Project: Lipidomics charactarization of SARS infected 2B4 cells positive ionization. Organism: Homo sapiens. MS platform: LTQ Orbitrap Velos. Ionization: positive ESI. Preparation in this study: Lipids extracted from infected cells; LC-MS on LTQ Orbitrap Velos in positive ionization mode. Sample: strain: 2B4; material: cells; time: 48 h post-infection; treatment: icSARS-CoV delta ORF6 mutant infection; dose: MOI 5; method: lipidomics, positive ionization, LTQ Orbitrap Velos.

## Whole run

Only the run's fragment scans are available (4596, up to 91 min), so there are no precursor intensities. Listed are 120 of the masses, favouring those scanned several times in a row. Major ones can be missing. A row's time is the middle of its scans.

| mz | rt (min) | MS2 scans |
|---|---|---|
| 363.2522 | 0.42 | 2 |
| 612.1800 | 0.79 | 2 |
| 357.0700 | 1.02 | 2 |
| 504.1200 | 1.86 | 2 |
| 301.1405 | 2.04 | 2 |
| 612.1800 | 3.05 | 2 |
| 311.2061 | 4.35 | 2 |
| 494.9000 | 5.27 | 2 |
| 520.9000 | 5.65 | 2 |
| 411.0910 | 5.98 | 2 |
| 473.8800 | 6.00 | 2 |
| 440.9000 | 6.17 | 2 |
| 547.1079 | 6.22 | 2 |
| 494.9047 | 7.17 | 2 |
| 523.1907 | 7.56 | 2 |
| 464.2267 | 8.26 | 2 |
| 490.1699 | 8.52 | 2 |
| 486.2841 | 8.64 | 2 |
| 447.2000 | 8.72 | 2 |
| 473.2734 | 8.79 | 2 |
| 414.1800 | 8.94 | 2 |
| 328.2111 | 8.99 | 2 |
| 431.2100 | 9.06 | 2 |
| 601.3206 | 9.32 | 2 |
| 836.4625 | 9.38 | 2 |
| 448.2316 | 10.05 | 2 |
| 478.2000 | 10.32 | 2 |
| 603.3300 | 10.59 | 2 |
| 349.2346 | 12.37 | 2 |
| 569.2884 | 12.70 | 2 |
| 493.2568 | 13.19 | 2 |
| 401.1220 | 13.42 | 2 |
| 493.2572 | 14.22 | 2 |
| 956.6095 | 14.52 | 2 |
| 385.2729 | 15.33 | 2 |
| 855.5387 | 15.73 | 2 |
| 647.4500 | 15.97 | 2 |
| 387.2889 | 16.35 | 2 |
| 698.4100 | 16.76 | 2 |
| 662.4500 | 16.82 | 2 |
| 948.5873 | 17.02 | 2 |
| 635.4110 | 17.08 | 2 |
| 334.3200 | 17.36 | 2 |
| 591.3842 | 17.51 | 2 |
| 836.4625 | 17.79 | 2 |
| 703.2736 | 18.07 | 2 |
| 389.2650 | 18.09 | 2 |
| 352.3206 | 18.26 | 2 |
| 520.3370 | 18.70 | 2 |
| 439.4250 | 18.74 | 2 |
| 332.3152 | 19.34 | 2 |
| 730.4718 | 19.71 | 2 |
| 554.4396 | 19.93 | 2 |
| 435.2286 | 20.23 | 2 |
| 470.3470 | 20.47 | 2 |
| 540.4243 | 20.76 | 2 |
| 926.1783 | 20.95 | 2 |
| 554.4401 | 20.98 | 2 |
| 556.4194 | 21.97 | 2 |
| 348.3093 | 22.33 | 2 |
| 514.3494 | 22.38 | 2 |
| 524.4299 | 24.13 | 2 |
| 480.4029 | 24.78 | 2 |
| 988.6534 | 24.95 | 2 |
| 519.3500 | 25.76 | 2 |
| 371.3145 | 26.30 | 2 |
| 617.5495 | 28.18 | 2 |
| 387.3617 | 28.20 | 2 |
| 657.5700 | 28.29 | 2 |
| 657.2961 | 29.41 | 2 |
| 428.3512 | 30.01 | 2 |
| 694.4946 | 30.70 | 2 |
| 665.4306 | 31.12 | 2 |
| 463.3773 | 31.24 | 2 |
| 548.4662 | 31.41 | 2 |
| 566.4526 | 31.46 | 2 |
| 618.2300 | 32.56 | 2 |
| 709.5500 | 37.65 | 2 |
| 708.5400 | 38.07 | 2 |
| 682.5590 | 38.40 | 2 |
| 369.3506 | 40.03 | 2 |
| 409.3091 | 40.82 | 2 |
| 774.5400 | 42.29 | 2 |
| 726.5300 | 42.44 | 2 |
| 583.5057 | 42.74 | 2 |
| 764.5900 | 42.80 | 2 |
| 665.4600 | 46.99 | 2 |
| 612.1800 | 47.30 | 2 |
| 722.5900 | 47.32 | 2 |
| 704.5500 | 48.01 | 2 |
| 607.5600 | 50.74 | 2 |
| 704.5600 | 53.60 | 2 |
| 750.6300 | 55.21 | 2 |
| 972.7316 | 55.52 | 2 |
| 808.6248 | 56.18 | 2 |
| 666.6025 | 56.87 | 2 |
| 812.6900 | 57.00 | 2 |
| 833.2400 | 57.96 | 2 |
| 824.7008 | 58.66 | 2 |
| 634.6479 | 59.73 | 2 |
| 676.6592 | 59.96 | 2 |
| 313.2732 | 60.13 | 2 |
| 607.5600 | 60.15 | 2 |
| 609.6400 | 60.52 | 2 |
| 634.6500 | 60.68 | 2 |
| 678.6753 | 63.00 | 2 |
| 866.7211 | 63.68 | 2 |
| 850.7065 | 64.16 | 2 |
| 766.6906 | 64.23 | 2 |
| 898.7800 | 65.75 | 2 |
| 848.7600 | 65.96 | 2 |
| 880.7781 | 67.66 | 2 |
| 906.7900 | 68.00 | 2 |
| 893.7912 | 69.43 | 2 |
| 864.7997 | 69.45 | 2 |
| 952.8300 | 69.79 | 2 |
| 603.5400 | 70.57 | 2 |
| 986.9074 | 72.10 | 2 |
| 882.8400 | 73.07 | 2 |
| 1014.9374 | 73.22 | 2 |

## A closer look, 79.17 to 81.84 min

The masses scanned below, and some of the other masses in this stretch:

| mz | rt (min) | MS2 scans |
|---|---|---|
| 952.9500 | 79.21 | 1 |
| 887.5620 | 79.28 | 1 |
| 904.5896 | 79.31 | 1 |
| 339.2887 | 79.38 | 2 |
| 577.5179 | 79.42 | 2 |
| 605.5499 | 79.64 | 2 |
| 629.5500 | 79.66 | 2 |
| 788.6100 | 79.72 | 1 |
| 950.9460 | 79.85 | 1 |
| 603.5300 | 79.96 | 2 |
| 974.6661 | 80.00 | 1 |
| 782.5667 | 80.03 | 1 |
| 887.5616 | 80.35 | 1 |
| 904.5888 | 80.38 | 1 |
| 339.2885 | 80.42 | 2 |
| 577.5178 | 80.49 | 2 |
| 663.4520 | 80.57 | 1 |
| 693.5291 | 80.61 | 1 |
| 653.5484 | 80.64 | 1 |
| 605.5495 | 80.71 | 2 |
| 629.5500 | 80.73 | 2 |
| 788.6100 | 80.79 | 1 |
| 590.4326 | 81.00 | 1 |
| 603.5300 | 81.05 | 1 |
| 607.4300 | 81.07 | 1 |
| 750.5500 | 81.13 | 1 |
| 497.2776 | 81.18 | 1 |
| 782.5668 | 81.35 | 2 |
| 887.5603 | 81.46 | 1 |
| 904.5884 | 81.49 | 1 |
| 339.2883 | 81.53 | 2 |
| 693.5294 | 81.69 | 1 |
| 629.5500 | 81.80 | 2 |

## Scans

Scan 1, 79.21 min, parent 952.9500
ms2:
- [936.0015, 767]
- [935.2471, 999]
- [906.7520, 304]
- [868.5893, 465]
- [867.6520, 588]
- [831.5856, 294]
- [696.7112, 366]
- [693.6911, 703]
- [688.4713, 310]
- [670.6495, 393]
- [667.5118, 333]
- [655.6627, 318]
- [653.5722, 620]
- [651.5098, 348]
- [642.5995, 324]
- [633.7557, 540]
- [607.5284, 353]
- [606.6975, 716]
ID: Best ion formula, uncertain: C61H124NO5+. What was isolated is the M+2 isotope of that ion.

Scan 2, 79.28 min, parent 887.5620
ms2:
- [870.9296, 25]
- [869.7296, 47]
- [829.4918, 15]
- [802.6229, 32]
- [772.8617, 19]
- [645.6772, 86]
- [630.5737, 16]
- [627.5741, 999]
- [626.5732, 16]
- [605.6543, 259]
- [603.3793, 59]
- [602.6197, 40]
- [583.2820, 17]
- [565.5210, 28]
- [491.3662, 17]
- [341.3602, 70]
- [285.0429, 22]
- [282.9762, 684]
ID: Ion formula C45H85NaO13P+; adduct and structure open. This scan alone may not settle the call.

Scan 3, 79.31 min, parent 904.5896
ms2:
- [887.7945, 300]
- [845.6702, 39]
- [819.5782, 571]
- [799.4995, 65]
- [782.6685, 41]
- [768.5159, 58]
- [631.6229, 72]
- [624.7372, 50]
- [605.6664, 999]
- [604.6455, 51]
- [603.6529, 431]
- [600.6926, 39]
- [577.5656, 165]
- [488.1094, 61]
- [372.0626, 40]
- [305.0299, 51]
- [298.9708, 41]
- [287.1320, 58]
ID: Best ion formula, uncertain: C47H87NO13P+.

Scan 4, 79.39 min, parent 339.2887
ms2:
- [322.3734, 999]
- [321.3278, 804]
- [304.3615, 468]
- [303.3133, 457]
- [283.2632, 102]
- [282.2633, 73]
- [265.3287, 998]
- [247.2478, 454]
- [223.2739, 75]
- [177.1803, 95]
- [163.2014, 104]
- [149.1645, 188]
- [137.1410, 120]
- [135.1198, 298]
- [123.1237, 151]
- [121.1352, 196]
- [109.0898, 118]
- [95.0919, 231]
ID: Best ion formula, uncertain: C21H39O3+. Some main peaks are unassigned, so the spectrum may be mixed.

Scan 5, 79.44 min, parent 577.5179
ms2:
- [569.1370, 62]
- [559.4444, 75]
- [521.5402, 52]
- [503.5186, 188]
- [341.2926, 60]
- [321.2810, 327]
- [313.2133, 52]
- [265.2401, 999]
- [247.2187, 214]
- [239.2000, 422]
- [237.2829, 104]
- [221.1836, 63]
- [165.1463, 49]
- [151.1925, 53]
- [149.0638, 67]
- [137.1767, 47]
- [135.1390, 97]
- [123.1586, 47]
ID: Best ion formula, uncertain: C37H69O4+.

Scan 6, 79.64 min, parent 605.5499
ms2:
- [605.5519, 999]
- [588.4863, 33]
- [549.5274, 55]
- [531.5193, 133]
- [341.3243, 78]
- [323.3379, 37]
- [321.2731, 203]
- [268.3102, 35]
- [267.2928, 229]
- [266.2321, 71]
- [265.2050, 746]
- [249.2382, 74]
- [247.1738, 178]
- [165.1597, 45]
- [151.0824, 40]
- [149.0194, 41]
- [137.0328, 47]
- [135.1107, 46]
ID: Ion formula C39H73O4+; adduct and structure open. This scan alone may not settle the call. Some main peaks are unassigned, so the spectrum may be mixed.

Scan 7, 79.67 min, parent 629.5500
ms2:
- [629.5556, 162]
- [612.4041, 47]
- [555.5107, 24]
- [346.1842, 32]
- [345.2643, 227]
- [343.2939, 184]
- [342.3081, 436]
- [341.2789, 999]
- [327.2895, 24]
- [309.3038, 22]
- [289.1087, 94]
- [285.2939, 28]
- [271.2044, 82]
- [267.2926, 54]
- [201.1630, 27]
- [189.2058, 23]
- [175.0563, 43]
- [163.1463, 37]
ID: Best ion formula, uncertain: C41H73O4+. This scan alone may not settle the call. Some main peaks are unassigned, so the spectrum may be mixed.

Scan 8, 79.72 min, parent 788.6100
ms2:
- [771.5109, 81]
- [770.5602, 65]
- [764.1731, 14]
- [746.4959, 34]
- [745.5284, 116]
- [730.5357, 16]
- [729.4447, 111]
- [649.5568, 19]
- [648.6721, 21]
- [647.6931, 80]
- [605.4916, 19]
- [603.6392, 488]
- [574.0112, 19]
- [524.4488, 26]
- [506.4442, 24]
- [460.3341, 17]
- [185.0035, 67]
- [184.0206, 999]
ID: Best ion formula, uncertain: C44H87NO8P+. This scan alone may not settle the call.

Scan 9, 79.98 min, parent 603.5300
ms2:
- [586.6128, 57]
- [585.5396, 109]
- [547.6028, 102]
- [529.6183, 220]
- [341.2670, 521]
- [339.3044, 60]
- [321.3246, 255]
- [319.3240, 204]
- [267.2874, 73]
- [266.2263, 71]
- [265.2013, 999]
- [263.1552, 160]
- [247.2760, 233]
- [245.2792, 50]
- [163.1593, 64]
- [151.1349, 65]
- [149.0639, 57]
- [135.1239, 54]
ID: Ion formula C39H71O4+; adduct and structure open. This scan alone may not settle the call. Some main peaks are unassigned, so the spectrum may be mixed.

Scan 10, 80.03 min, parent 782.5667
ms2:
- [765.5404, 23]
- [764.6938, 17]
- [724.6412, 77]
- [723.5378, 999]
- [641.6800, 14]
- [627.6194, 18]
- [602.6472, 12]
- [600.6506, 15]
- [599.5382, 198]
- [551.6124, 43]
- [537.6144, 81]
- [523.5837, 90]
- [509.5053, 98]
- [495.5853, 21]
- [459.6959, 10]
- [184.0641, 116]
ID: Ion formula C42H82NNaO8P+; adduct and structure open. This scan alone may not settle the call.

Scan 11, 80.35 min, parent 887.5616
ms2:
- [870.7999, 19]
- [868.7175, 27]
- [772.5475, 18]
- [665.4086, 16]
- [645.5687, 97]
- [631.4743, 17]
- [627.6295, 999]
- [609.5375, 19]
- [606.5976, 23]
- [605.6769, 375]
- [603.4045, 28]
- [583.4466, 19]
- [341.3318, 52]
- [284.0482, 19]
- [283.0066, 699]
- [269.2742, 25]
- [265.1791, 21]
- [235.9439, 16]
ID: Best ion formula, uncertain: C47H84O13P+. This scan alone may not settle the call. Some main peaks are unassigned, so the spectrum may be mixed.

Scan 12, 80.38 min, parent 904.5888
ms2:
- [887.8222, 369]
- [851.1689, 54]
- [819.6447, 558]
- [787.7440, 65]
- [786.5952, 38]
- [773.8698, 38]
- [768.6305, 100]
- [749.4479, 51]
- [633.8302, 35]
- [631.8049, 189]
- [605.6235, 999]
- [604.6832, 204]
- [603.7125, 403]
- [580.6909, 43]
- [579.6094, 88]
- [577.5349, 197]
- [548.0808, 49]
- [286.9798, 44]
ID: Tentatively the lipid PI 38:4 (C47H83O13P, [M+NH4]+). Some main peaks are unassigned, so the spectrum may be mixed.

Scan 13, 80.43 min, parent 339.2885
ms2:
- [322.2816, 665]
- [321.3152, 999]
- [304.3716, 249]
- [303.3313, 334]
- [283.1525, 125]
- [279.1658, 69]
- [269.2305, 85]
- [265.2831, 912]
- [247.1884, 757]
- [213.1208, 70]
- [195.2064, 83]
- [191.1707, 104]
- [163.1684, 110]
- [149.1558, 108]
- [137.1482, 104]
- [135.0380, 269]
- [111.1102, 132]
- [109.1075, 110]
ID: Ion formula C21H39O3+; adduct and structure open. This scan alone may not settle the call. Some main peaks are unassigned, so the spectrum may be mixed.

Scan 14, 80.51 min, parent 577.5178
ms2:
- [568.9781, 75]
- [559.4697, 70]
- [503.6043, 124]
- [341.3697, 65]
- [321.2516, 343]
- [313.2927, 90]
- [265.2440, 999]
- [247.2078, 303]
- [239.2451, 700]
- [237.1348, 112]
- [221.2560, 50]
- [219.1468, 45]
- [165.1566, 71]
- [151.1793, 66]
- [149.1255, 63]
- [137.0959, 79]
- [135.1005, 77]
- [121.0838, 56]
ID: Ion formula C37H69O4+; adduct and structure open. This scan alone may not settle the call. Some main peaks are unassigned, so the spectrum may be mixed.

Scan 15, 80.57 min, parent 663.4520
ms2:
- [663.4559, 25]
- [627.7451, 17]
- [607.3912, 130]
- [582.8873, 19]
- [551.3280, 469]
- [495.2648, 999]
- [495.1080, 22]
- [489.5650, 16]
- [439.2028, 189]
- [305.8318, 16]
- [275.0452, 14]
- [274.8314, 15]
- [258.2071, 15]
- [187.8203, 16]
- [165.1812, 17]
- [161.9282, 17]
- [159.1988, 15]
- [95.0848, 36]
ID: [M+H]+ of C42H63O4P; probably Tris(2,4-di-tert-butylphenyl)phosphate, CC(C)(C)c1ccc(OP(=O)(Oc2ccc(C(C)(C)C)cc2C(C)(C)C)Oc2ccc(C(C)(C)C)cc2C(C)(C)C)c(C(C)(C)C)c1 or a near isomer. (p = 0.75). Class: Organic phosphoric acids and derivatives.
Peak assignments:
  439.2028 C26H32O4P+
  495.2648 C30H40O4P+
  551.3280 C34H48O4P+
  607.3912 C38H56O4P+
  663.4559 precursor
Structure candidates for C42H63O4P [M+H]+, most likely first:
  Tris(2,4-di-tert-butylphenyl)phosphate, CC(C)(C)c1ccc(OP(=O)(Oc2ccc(C(C)(C)C)cc2C(C)(C)C)Oc2ccc(C(C)(C)C)cc2C(C)(C)C)c(C(C)(C)C)c1, p=0.43
  tris(3,5-ditert-butylphenyl) phosphate, CC(C)(C)c1cc(OP(=O)(Oc2cc(C(C)(C)C)cc(C(C)(C)C)c2)Oc2cc(C(C)(C)C)cc(C(C)(C)C)c2)cc(C(C)(C)C)c1, p=0.04
  something else, p=0.53

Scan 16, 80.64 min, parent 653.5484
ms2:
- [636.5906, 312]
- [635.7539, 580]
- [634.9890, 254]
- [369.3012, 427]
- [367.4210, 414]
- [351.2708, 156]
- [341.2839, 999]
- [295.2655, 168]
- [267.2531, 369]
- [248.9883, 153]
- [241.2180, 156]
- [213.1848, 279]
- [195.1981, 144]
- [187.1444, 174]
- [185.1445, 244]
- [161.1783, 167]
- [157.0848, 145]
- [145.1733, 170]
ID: Best ion formula, uncertain: C43H73O4+.

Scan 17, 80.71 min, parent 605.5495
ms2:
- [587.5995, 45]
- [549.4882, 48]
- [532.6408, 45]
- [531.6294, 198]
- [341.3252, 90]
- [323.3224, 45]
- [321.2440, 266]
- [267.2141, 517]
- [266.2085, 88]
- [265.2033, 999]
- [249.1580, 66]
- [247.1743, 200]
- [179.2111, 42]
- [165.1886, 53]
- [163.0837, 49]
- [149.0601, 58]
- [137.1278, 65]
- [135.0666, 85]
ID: Best ion formula, uncertain: C39H73O4+. This scan alone may not settle the call. Some main peaks are unassigned, so the spectrum may be mixed.

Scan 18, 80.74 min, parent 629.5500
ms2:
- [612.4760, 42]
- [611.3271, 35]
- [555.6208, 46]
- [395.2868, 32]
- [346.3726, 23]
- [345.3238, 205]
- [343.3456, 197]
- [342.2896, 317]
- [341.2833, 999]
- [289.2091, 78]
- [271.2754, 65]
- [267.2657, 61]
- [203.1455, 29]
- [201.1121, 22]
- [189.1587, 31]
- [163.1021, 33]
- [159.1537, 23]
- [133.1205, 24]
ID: Best ion formula, uncertain: C41H73O4+. (p = 0.59).
Peak assignments:
  341.2833 C24H37O+
  342.2896 C24H38O+•

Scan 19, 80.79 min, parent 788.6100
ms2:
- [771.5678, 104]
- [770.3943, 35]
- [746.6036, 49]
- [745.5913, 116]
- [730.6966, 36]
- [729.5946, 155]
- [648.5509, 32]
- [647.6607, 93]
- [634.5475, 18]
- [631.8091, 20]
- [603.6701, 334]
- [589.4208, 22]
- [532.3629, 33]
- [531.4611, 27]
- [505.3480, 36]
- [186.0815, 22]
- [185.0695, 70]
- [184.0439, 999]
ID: Best ion formula, uncertain: C44H87NO8P+. This scan alone may not settle the call. (p = 0.72).
Peak assignments:
  746.6036 C42H85NO7P+

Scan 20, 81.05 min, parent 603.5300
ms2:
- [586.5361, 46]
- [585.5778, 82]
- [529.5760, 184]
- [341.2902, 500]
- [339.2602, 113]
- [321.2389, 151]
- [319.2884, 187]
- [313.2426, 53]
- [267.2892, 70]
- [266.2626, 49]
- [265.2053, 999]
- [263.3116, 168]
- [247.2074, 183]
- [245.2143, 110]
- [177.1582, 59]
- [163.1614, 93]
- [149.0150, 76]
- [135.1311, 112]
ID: Best ion formula, uncertain: C39H71O4+. This scan alone may not settle the call. Some main peaks are unassigned, so the spectrum may be mixed.

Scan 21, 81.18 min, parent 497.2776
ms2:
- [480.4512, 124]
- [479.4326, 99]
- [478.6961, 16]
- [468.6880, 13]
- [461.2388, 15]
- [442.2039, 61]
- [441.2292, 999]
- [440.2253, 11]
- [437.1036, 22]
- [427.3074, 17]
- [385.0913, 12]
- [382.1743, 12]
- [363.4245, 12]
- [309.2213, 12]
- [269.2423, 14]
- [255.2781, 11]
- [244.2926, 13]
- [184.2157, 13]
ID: Ion formula C28H43NaO4P+; adduct and structure open. This ion alone may not settle the call.

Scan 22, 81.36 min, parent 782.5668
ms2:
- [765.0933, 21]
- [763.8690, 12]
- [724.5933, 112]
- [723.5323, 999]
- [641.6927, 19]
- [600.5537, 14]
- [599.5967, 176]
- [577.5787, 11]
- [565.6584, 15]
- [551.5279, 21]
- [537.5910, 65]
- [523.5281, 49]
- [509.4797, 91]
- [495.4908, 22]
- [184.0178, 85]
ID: Best ion formula, uncertain: C44H81NO8P+. This scan alone may not settle the call. (p = 0.82).
Peak assignments:
  723.5323 C42H76O7P+

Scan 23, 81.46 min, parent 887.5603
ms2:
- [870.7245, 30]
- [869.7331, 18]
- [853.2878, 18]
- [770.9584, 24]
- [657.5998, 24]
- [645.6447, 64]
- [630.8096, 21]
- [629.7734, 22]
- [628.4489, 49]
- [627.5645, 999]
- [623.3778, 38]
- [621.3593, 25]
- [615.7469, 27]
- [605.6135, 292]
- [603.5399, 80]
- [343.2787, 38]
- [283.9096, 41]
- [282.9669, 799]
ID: Tentatively the lipid PI 36:1 (C45H85O13P, [M+Na]+). This scan alone may not settle the call. (p = 0.69)

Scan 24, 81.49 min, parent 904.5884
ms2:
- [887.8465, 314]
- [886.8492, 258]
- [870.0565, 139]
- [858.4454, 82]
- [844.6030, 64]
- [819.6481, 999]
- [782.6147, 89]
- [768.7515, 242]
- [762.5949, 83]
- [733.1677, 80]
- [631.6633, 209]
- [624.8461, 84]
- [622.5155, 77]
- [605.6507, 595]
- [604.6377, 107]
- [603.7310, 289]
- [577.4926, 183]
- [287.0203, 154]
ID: Best ion formula, uncertain: C47H87NO13P+. Some main peaks are unassigned, so the spectrum may be mixed.

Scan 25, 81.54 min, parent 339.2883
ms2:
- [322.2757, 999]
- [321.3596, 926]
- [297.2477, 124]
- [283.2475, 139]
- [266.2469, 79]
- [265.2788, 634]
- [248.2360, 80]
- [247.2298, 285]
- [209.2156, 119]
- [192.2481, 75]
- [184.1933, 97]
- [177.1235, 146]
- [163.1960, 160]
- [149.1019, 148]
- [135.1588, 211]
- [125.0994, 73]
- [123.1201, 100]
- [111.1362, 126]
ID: Ion formula C21H39O3+; adduct and structure open. This scan alone may not settle the call. Some main peaks are unassigned, so the spectrum may be mixed.

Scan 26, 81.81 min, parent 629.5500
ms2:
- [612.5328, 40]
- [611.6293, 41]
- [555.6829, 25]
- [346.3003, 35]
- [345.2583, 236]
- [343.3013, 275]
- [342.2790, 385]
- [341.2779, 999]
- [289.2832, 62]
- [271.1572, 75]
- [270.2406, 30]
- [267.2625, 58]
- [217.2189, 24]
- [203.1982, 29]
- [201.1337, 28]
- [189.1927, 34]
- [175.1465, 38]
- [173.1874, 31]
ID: Best ion formula, uncertain: C41H73O4+.

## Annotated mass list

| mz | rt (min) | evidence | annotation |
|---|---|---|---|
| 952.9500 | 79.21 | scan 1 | perhaps an isotope peak of C61H124NO5+ |
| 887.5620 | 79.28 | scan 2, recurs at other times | probably C45H85NaO13P+ (perhaps background, or a peak's tail) |
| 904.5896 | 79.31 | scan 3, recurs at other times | tentatively C47H87NO13P+ (perhaps background, or a peak's tail) |
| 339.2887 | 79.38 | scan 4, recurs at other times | tentatively C21H39O3+ (the spectrum may be mixed) (perhaps background, or a peak's tail) |
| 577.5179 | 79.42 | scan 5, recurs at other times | tentatively C37H69O4+ (perhaps background, or a peak's tail) |
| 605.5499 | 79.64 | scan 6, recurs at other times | probably C39H73O4+ (the spectrum may be mixed) (perhaps background, or a peak's tail) |
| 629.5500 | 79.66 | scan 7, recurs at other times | tentatively C41H73O4+ (the spectrum may be mixed) (perhaps background, or a peak's tail) |
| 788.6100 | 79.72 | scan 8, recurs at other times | tentatively C44H87NO8P+ (perhaps background, or a peak's tail) |
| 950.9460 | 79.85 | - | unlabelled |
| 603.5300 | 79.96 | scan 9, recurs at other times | probably C39H71O4+ (the spectrum may be mixed) (perhaps background, or a peak's tail) |
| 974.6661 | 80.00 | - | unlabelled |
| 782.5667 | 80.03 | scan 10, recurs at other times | probably C42H82NNaO8P+ (perhaps background, or a peak's tail) |
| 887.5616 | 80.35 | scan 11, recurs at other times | tentatively C47H84O13P+ (the spectrum may be mixed) (perhaps background, or a peak's tail) |
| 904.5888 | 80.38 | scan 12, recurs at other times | tentatively PI 38:4, C47H83O13P [M+NH4]+ (the spectrum may be mixed) (perhaps background, or a peak's tail) |
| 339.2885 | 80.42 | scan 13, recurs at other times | probably C21H39O3+ (the spectrum may be mixed) (perhaps background, or a peak's tail) |
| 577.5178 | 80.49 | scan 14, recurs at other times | probably C37H69O4+ (the spectrum may be mixed) (perhaps background, or a peak's tail) |
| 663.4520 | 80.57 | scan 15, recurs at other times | likely Tris(2,4-di-tert-butylphenyl)phosphate or an isomer, C42H63O4P [M+H]+, usually a lab contaminant (perhaps background, or a peak's tail) |
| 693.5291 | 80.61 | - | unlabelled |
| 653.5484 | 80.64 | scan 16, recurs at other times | tentatively C43H73O4+ (perhaps background, or a peak's tail) |
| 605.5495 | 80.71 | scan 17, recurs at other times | tentatively C39H73O4+ (the spectrum may be mixed) (perhaps background, or a peak's tail) |
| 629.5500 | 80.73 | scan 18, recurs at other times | tentatively C41H73O4+ (perhaps background, or a peak's tail) |
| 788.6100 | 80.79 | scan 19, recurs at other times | tentatively C44H87NO8P+ (perhaps background, or a peak's tail) |
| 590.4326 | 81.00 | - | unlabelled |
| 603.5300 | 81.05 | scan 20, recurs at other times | tentatively C39H71O4+ (the spectrum may be mixed) (perhaps background, or a peak's tail) |
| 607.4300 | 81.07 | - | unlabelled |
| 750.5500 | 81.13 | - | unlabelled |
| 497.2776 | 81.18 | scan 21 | probably C28H43NaO4P+ |
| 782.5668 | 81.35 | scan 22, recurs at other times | tentatively C44H81NO8P+ (perhaps background, or a peak's tail) |
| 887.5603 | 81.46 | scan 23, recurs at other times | tentatively PI 36:1, C45H85O13P [M+Na]+ (perhaps background, or a peak's tail) |
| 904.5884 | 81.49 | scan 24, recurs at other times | tentatively C47H87NO13P+ (the spectrum may be mixed) (perhaps background, or a peak's tail) |
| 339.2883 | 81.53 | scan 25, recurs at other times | probably C21H39O3+ (the spectrum may be mixed) (perhaps background, or a peak's tail) |
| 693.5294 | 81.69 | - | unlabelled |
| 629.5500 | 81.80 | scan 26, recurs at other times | tentatively C41H73O4+ (perhaps background, or a peak's tail) |